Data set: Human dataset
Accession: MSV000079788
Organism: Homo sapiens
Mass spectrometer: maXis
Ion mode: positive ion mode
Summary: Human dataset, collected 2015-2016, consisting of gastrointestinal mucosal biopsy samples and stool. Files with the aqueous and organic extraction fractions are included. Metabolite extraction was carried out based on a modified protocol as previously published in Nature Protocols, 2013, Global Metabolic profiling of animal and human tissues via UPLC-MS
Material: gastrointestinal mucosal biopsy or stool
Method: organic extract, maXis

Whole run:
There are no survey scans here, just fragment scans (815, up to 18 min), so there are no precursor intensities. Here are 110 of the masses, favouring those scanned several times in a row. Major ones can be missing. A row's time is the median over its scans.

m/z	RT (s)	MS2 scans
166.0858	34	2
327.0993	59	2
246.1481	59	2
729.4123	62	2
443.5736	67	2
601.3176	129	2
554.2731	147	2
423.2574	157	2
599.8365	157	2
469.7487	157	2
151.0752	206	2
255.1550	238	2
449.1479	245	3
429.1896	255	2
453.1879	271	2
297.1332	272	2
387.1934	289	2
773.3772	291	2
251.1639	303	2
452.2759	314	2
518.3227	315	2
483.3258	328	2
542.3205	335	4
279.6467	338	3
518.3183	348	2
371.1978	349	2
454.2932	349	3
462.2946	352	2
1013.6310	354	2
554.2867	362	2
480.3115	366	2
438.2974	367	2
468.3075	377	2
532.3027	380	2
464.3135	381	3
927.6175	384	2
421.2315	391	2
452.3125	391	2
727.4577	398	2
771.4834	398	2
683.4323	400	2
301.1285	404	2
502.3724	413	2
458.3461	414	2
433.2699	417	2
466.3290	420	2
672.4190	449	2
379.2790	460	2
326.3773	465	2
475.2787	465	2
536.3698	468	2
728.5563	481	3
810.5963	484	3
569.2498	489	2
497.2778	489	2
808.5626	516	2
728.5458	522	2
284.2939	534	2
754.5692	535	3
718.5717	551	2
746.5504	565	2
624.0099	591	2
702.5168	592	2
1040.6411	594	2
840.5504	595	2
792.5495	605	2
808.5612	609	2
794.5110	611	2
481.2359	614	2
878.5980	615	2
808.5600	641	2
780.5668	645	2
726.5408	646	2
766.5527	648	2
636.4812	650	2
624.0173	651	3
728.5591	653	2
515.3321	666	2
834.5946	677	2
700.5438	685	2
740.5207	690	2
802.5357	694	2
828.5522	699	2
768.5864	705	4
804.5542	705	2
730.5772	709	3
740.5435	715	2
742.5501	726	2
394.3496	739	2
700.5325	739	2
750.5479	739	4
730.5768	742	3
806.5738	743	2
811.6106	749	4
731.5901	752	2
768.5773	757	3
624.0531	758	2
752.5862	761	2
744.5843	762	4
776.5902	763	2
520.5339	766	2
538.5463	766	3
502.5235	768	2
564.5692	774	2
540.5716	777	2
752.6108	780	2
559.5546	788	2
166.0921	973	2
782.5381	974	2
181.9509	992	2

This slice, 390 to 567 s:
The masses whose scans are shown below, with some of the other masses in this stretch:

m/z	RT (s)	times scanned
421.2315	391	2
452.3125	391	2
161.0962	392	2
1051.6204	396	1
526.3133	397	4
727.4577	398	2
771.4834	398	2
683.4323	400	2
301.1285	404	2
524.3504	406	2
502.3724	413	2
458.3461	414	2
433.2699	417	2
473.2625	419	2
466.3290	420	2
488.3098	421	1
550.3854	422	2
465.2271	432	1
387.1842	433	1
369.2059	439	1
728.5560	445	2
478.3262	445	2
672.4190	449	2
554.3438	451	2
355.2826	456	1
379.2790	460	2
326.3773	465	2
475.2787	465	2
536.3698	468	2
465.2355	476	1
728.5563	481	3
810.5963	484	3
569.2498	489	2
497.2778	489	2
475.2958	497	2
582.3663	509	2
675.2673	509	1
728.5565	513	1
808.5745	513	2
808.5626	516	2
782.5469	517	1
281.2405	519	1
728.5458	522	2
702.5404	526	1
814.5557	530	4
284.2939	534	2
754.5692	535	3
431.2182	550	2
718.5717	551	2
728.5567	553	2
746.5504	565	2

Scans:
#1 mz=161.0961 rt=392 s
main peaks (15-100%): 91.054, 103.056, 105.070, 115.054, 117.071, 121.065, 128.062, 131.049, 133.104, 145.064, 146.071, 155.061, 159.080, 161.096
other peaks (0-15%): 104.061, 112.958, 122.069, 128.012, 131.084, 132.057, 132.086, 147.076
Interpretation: Ion formula C11H13O+; adduct and structure open. Estimated probability 1.00.
Peaks:
  m/z 161.096 C11H13O+ precursor
  m/z 145.064 C10H9O+ loss of CH4
  m/z 131.084 C10H11+ loss of CH2O
  m/z 131.049 C9H7O+ loss of C2H6
  m/z 121.065 C8H9O+ loss of C3H4
  m/z 117.071 C9H9+ loss of C2H4O
  m/z 115.054 C9H7+ loss of C2H6O
  m/z 105.070 C8H9+ loss of C3H4O
  m/z 103.056 C8H7+ loss of C3H6O
  m/z 91.054 C7H7+ loss of C4H6O

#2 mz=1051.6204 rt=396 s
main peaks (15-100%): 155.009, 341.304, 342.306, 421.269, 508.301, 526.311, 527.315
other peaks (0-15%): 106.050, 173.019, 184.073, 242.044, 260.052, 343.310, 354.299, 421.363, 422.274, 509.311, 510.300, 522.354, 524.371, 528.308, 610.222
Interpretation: Ion formula C48H97N2O18P2+; adduct and structure open. Estimated probability 0.95. Class: Glycerophospholipids.
Peaks:
  m/z 610.222 C18H46NO17P2+
  m/z 354.299 C21H40NO3+
  m/z 341.304 C21H41O3+
  m/z 184.073 C5H15NO4P+
  m/z 173.019 C5H5N2O5+
  m/z 106.050 C3H8NO3+

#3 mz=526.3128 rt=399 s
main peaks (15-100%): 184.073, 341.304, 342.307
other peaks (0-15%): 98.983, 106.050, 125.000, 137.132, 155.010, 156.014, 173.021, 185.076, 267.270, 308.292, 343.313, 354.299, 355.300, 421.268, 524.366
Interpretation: Lipid LPS 18:0 (C24H48NO9P, [M+H]+); chains and positions are not fixed. Estimated probability 0.94.
Peaks:
  m/z 354.299 C21H40NO3+
  m/z 341.304 C21H41O3+
  m/z 184.073 C5H15NO4P+
  m/z 155.010 C3H8O5P+
  m/z 125.000 C2H6O4P+
  m/z 98.983 H4O4P+

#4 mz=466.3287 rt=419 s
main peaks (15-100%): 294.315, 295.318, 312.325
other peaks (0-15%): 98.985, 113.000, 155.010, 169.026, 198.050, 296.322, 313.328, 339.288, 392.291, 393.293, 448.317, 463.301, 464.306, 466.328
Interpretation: Ion C23H49NO6P+, likely [M+H]+ of C23H48NO6P; structure open. Estimated probability 0.98. Class: Glycerophospholipids.
Candidates for C23H48NO6P [M+H]+, with the chance of each:
  0.09 CCCCCCCCC=CCCCCCCCCNCCOP(=O)(O)OCC(O)CO (in silico)
  0.91 none of these
Peaks:
  m/z 466.328 C23H49NO6P+ precursor
  m/z 448.317 C23H47NO5P+ loss of H2O
  m/z 392.291 C20H43NO4P+ loss of C3H6O2
  m/z 312.325 C20H42NO+
  m/z 294.315 C20H40N+
  m/z 155.010 C3H8O5P+

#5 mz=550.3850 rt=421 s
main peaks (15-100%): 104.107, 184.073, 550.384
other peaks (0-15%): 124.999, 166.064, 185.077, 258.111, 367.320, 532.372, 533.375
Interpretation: Fragments are those of a lysophosphatidylcholine. Mass fits LPC 20:1, C28H56NO7P, as [M+H]+. The chain is known only by its carbons and double bonds.
Peaks:
  m/z 550.384 C28H57NO7P+ precursor
  m/z 532.372 C28H55NO6P+ loss of H2O
  m/z 367.320 C23H43O3+
  m/z 184.073 C5H15NO4P+
  m/z 124.999 C2H6O4P+
  m/z 104.107 C5H14NO+

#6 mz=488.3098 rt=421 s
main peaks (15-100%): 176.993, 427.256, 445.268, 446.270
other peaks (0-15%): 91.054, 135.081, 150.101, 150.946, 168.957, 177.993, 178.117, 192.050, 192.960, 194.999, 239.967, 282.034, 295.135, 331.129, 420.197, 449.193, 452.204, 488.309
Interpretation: Appears at about the same time as scan 4, and together they fit one molecule, C23H48NO6P, as [M+H]+ there and [M+Na]+ here. A weak lead: LPE O-18:1, C23H48NO6P, [M+Na]+. Estimated probability 0.58.
Peaks:
  m/z 488.309 C23H48NNaO6P+ precursor
  m/z 445.268 C21H43NaO6P+ loss of C2H5N
  m/z 427.256 C21H41NaO5P+ loss of C2H7NO
  m/z 331.129 C13H25NaO6P+
  m/z 135.081 C9H11O+
  m/z 91.054 C7H7+

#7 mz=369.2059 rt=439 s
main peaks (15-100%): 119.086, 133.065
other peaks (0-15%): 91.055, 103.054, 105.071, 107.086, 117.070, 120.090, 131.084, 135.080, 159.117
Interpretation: Ion formula C23H29O4+; adduct and structure open. Estimated probability 0.99. Class: Benzene and substituted derivatives.
Candidates for C23H28O4 [M+H]+, with the chance of each:
  0.06 Cc1ccc(C2OCC3(CO2)COC(c2ccc(C)cc2C)OC3)c(C)c1
  0.05 Cc1cc(C)cc(C2OCC3(CO2)COC(c2cc(C)cc(C)c2)OC3)c1
  0.05 Cc1ccc(C2OCC3(CO2)COC(c2ccc(C)c(C)c2)OC3)cc1C (in silico)
  0.04 Cc1ccc(C)c(C2OCC3(CO2)COC(c2cc(C)ccc2C)OC3)c1
  0.03 Cc1cccc(C)c1C1OCC2(CO1)COC(c1c(C)cccc1C)OC2
  0.77 none of these
Peaks:
  m/z 159.117 C12H15+
  m/z 135.080 C9H11O+
  m/z 133.065 C9H9O+
  m/z 119.086 C9H11+
  m/z 107.086 C8H11+

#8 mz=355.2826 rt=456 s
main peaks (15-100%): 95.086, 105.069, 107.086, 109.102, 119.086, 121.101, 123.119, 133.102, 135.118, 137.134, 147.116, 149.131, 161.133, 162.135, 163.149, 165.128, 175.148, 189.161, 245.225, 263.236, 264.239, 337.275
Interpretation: Ion C21H39O4+, likely [M+H]+ of C21H38O4; structure open. Estimated probability 0.98. Class: Fatty Acyls.
Peaks:
  m/z 337.275 C21H37O3+ loss of H2O
  m/z 263.236 C18H31O+ loss of C3H8O3
  m/z 245.225 C18H29+
  m/z 175.148 C13H19+
  m/z 165.128 C11H17O+
  m/z 163.149 C12H19+
  m/z 161.133 C12H17+
  m/z 149.131 C11H17+
  m/z 147.116 C11H15+
  m/z 135.118 C10H15+
  m/z 133.102 C10H13+
  m/z 121.101 C9H13+
  m/z 119.086 C9H11+
  m/z 109.102 C8H13+
  m/z 107.086 C8H11+
  m/z 105.069 C8H9+
  m/z 95.086 C7H11+

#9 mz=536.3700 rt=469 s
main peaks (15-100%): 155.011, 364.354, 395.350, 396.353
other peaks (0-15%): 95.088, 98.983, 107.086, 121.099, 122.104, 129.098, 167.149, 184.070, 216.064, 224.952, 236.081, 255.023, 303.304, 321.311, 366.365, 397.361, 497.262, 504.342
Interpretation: Ion formula C27H55NO7P+; adduct and structure open. Estimated probability 1.00. Class: Glycerophospholipids.
Peaks:
  m/z 504.342 C26H51NO6P+ loss of CH4O
  m/z 395.350 C25H47O3+
  m/z 364.354 C24H46NO+
  m/z 303.304 C22H39+
  m/z 107.086 C8H11+
  m/z 98.983 H4O4P+

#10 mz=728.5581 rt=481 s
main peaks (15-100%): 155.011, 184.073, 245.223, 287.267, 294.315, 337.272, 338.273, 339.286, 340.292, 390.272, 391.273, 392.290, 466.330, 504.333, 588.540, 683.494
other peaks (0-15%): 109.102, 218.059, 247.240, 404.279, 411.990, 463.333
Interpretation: Ion formula C41H79NO7P+; adduct and structure open. Estimated probability 0.97. Class: Glycerophospholipids.
Peaks:
  m/z 683.494 C39H72O7P+ loss of C2H7N
  m/z 466.330 C23H49NO6P+
  m/z 392.290 C20H43NO4P+
  m/z 339.286 C21H39O3+
  m/z 337.272 C21H37O3+
  m/z 294.315 C20H40N+
  m/z 247.240 C18H31+
  m/z 184.073 C5H15NO4P+
  m/z 109.102 C8H13+

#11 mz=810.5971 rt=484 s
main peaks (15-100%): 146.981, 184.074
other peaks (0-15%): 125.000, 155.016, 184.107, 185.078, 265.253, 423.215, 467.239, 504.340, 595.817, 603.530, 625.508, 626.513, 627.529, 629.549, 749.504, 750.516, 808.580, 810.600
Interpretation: Ion C46H85NO8P+, likely [M+H]+ of C46H84NO8P; structure open. Estimated probability 0.94. Class: Glycerophospholipids.
Peaks:
  m/z 810.600 C46H85NO8P+ precursor
  m/z 265.253 C18H33O+
  m/z 184.074 C5H15NO4P+

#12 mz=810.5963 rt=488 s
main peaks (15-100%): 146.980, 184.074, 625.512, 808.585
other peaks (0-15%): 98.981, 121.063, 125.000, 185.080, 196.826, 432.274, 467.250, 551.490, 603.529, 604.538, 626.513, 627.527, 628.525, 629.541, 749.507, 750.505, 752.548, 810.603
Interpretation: Ion C46H85NO8P+, likely [M+H]+ of C46H84NO8P; structure open. Estimated probability 0.91. Class: Glycerophospholipids.
Peaks:
  m/z 810.603 C46H85NO8P+ precursor
  m/z 625.512 C34H74O7P+
  m/z 184.074 C5H15NO4P+
  m/z 125.000 C2H6O4P+

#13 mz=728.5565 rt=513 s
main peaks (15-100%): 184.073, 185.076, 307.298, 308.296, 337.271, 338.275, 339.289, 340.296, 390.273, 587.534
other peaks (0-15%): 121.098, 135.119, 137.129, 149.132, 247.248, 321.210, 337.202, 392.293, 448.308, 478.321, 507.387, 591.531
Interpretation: Ion formula C41H79NO7P+; adduct and structure open. Estimated probability 0.93. Class: Glycerophospholipids.
Peaks:
  m/z 390.273 C20H41NO4P+
  m/z 339.289 C21H39O3+
  m/z 337.271 C21H37O3+
  m/z 308.296 C20H38NO+
  m/z 307.298 C21H39O+
  m/z 184.073 C5H15NO4P+
  m/z 149.132 C11H17+

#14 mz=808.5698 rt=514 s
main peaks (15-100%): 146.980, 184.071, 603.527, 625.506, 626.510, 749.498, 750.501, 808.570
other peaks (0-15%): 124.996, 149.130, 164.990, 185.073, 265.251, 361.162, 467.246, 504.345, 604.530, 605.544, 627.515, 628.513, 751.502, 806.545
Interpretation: Tentative composition C42H83NO11P+. This spectrum alone may not be enough to confirm it. Estimated probability 0.52.
Candidates for C42H82NO11P [M+H]+, with the chance of each:
  0.15 CCCCCCCCCCCCCCCC(=O)OCC(COP(=O)([O-])OCC[N+](C)(C)C)OC(=O)CCCCCCCC1OOC(CCCCCCCC)O1
  0.85 none of these
Peaks:
  m/z 808.570 C42H83NO11P+ precursor
  m/z 749.498 C39H74O11P+ loss of C3H9N
  m/z 504.345 C26H51NO6P+

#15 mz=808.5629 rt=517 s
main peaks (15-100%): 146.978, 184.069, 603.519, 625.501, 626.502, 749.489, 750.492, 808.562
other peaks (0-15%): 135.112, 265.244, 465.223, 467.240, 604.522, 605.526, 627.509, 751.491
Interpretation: Tentative composition C42H83NO11P+. This spectrum alone may not be enough to confirm it. Estimated probability 0.68.
Candidates for C42H82NO11P [M+H]+, with the chance of each:
  0.21 CCCCCCCCCCCCCCCC(=O)OCC(COP(=O)([O-])OCC[N+](C)(C)C)OC(=O)CCCCCCCC1OOC(CCCCCCCC)O1
  0.79 none of these
Peaks:
  m/z 808.562 C42H83NO11P+ precursor
  m/z 750.492 C38H73NO11P+ loss of C4H10
  m/z 749.489 C39H74O11P+ loss of C3H9N
  m/z 627.509 C37H72O5P+
  m/z 603.519 C35H71O7+
  m/z 467.240 C21H40O9P+

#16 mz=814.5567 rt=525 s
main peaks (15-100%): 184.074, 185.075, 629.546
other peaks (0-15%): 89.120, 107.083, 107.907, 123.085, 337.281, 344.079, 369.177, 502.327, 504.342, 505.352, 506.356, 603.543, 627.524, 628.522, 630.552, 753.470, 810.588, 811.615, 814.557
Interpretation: A weak lead: PC 36:4;O2, C44H80NO10P, [M+H]+. Estimated probability 0.58.
Peaks:
  m/z 814.557 C44H81NO10P+ precursor
  m/z 506.356 C26H53NO6P+
  m/z 505.352 C30H49O6+
  m/z 504.342 C26H51NO6P+
  m/z 502.327 C26H49NO6P+

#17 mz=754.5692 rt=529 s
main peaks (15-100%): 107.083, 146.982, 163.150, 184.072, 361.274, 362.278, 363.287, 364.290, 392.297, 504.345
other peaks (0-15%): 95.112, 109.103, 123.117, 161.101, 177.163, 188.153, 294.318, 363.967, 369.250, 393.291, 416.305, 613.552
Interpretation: Tentative composition C43H81NO7P+. Estimated probability 0.56.
Peaks:
  m/z 613.552 C41H73O3+
  m/z 504.345 C26H51NO6P+
  m/z 363.287 C23H39O3+
  m/z 361.274 C23H37O3+
  m/z 294.318 C20H40N+
  m/z 184.072 C5H15NO4P+
  m/z 177.163 C13H21+
  m/z 123.117 C9H15+

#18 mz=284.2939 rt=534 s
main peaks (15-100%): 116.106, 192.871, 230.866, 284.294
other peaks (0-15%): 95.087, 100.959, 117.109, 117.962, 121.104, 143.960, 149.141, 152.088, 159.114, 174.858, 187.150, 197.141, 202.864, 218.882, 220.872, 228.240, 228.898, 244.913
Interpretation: Tentative composition C18H38NO+.

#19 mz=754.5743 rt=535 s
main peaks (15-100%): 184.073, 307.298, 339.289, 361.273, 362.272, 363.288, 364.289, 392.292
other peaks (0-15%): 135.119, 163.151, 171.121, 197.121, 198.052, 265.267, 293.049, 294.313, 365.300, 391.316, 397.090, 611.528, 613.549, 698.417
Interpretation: Tentative composition C43H81NO7P+. Estimated probability 0.74.
Peaks:
  m/z 363.288 C23H39O3+
  m/z 361.273 C23H37O3+
  m/z 339.289 C21H39O3+
  m/z 307.298 C21H39O+
  m/z 294.313 C20H40N+
  m/z 198.052 C5H13NO5P+
  m/z 184.073 C5H15NO4P+

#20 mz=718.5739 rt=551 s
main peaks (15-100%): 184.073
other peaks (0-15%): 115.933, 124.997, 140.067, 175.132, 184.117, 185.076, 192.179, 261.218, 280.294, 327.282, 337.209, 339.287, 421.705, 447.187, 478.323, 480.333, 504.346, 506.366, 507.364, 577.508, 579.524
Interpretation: ether phosphatidylcholine; PC O-32:1; C40H80NO7P; [M+H]+.
Peaks:
  m/z 339.287 C21H39O3+
  m/z 184.073 C5H15NO4P+

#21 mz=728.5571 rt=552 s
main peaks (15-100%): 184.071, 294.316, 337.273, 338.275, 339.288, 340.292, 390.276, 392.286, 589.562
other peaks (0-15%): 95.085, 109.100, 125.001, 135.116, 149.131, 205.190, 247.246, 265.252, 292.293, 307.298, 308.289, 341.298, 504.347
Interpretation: Ion formula C41H79NO7P+; adduct and structure open. Estimated probability 0.92. Class: Glycerophospholipids. This scan alone may not settle the call.
Peaks:
  m/z 589.562 C39H73O3+
  m/z 504.347 C26H51NO6P+
  m/z 339.288 C21H39O3+
  m/z 337.273 C21H37O3+
  m/z 307.298 C21H39O+
  m/z 294.316 C20H40N+
  m/z 265.252 C18H33O+
  m/z 149.131 C11H17+
  m/z 135.116 C10H15+
  m/z 125.001 C2H6O4P+
  m/z 109.100 C8H13+
  m/z 95.085 C7H11+

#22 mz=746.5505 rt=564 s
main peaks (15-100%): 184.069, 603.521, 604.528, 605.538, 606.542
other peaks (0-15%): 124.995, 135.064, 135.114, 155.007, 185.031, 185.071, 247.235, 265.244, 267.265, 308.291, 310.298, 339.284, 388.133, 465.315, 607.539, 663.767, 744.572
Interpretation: Tentative composition C44H77NO6P+. This scan alone may not settle the call.

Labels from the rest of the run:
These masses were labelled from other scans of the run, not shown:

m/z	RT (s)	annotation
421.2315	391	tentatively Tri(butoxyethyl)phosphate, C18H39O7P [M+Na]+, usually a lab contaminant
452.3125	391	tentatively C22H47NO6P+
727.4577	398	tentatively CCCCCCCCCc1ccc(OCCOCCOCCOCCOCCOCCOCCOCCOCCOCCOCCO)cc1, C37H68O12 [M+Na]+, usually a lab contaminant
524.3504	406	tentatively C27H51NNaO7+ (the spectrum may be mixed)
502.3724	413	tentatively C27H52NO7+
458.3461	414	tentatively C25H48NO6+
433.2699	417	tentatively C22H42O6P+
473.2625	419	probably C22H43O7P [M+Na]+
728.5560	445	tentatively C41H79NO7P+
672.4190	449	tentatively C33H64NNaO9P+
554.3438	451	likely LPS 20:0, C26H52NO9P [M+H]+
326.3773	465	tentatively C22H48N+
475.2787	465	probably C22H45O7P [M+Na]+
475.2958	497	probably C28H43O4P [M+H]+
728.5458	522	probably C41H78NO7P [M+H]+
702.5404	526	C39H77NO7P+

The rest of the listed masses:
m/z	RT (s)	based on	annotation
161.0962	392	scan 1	C11H13O+
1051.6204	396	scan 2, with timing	probably [2M+H]+ of the molecule that gives 526.3133 (LPS 18:0)
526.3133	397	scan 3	LPS 18:0, C24H48NO9P [M+H]+
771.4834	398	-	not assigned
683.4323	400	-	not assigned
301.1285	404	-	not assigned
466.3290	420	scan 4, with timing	probably [M+H]+ of the molecule that gives 488.3098 (tentatively LPE O-18:1)
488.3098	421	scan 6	tentatively LPE O-18:1, C23H48NO6P [M+Na]+
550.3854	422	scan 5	LPC 20:1, C28H56NO7P [M+H]+
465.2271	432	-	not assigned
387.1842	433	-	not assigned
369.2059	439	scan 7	C23H29O4+
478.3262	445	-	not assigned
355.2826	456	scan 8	probably C21H38O4 [M+H]+
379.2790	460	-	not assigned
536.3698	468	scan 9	C27H55NO7P+
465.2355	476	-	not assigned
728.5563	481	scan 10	C41H79NO7P+
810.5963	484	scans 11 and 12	probably C46H84NO8P [M+H]+
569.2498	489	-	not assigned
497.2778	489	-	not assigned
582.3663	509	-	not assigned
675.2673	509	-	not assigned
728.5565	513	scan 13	C41H79NO7P+
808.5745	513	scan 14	tentatively C42H83NO11P+
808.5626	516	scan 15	tentatively C42H83NO11P+
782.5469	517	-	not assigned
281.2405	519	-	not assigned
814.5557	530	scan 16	tentatively PC 36:4;O2, C44H80NO10P [M+H]+
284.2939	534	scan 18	tentatively C18H38NO+
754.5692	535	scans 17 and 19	tentatively C43H81NO7P+
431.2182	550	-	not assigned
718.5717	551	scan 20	PC O-32:1, C40H80NO7P [M+H]+
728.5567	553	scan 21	probably C41H79NO7P+
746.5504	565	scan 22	tentatively C44H77NO6P+

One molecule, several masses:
- At 397 s, 2 masses probably come from one molecule, LPS 18:0 (C24H48NO9P): 526.3133 [M+H]+ and 1051.6204 [2M+H]+.
- At 421 s, 2 masses probably come from one molecule, tentatively LPE O-18:1 (C23H48NO6P): 488.3098 [M+Na]+ and 466.3290 [M+H]+.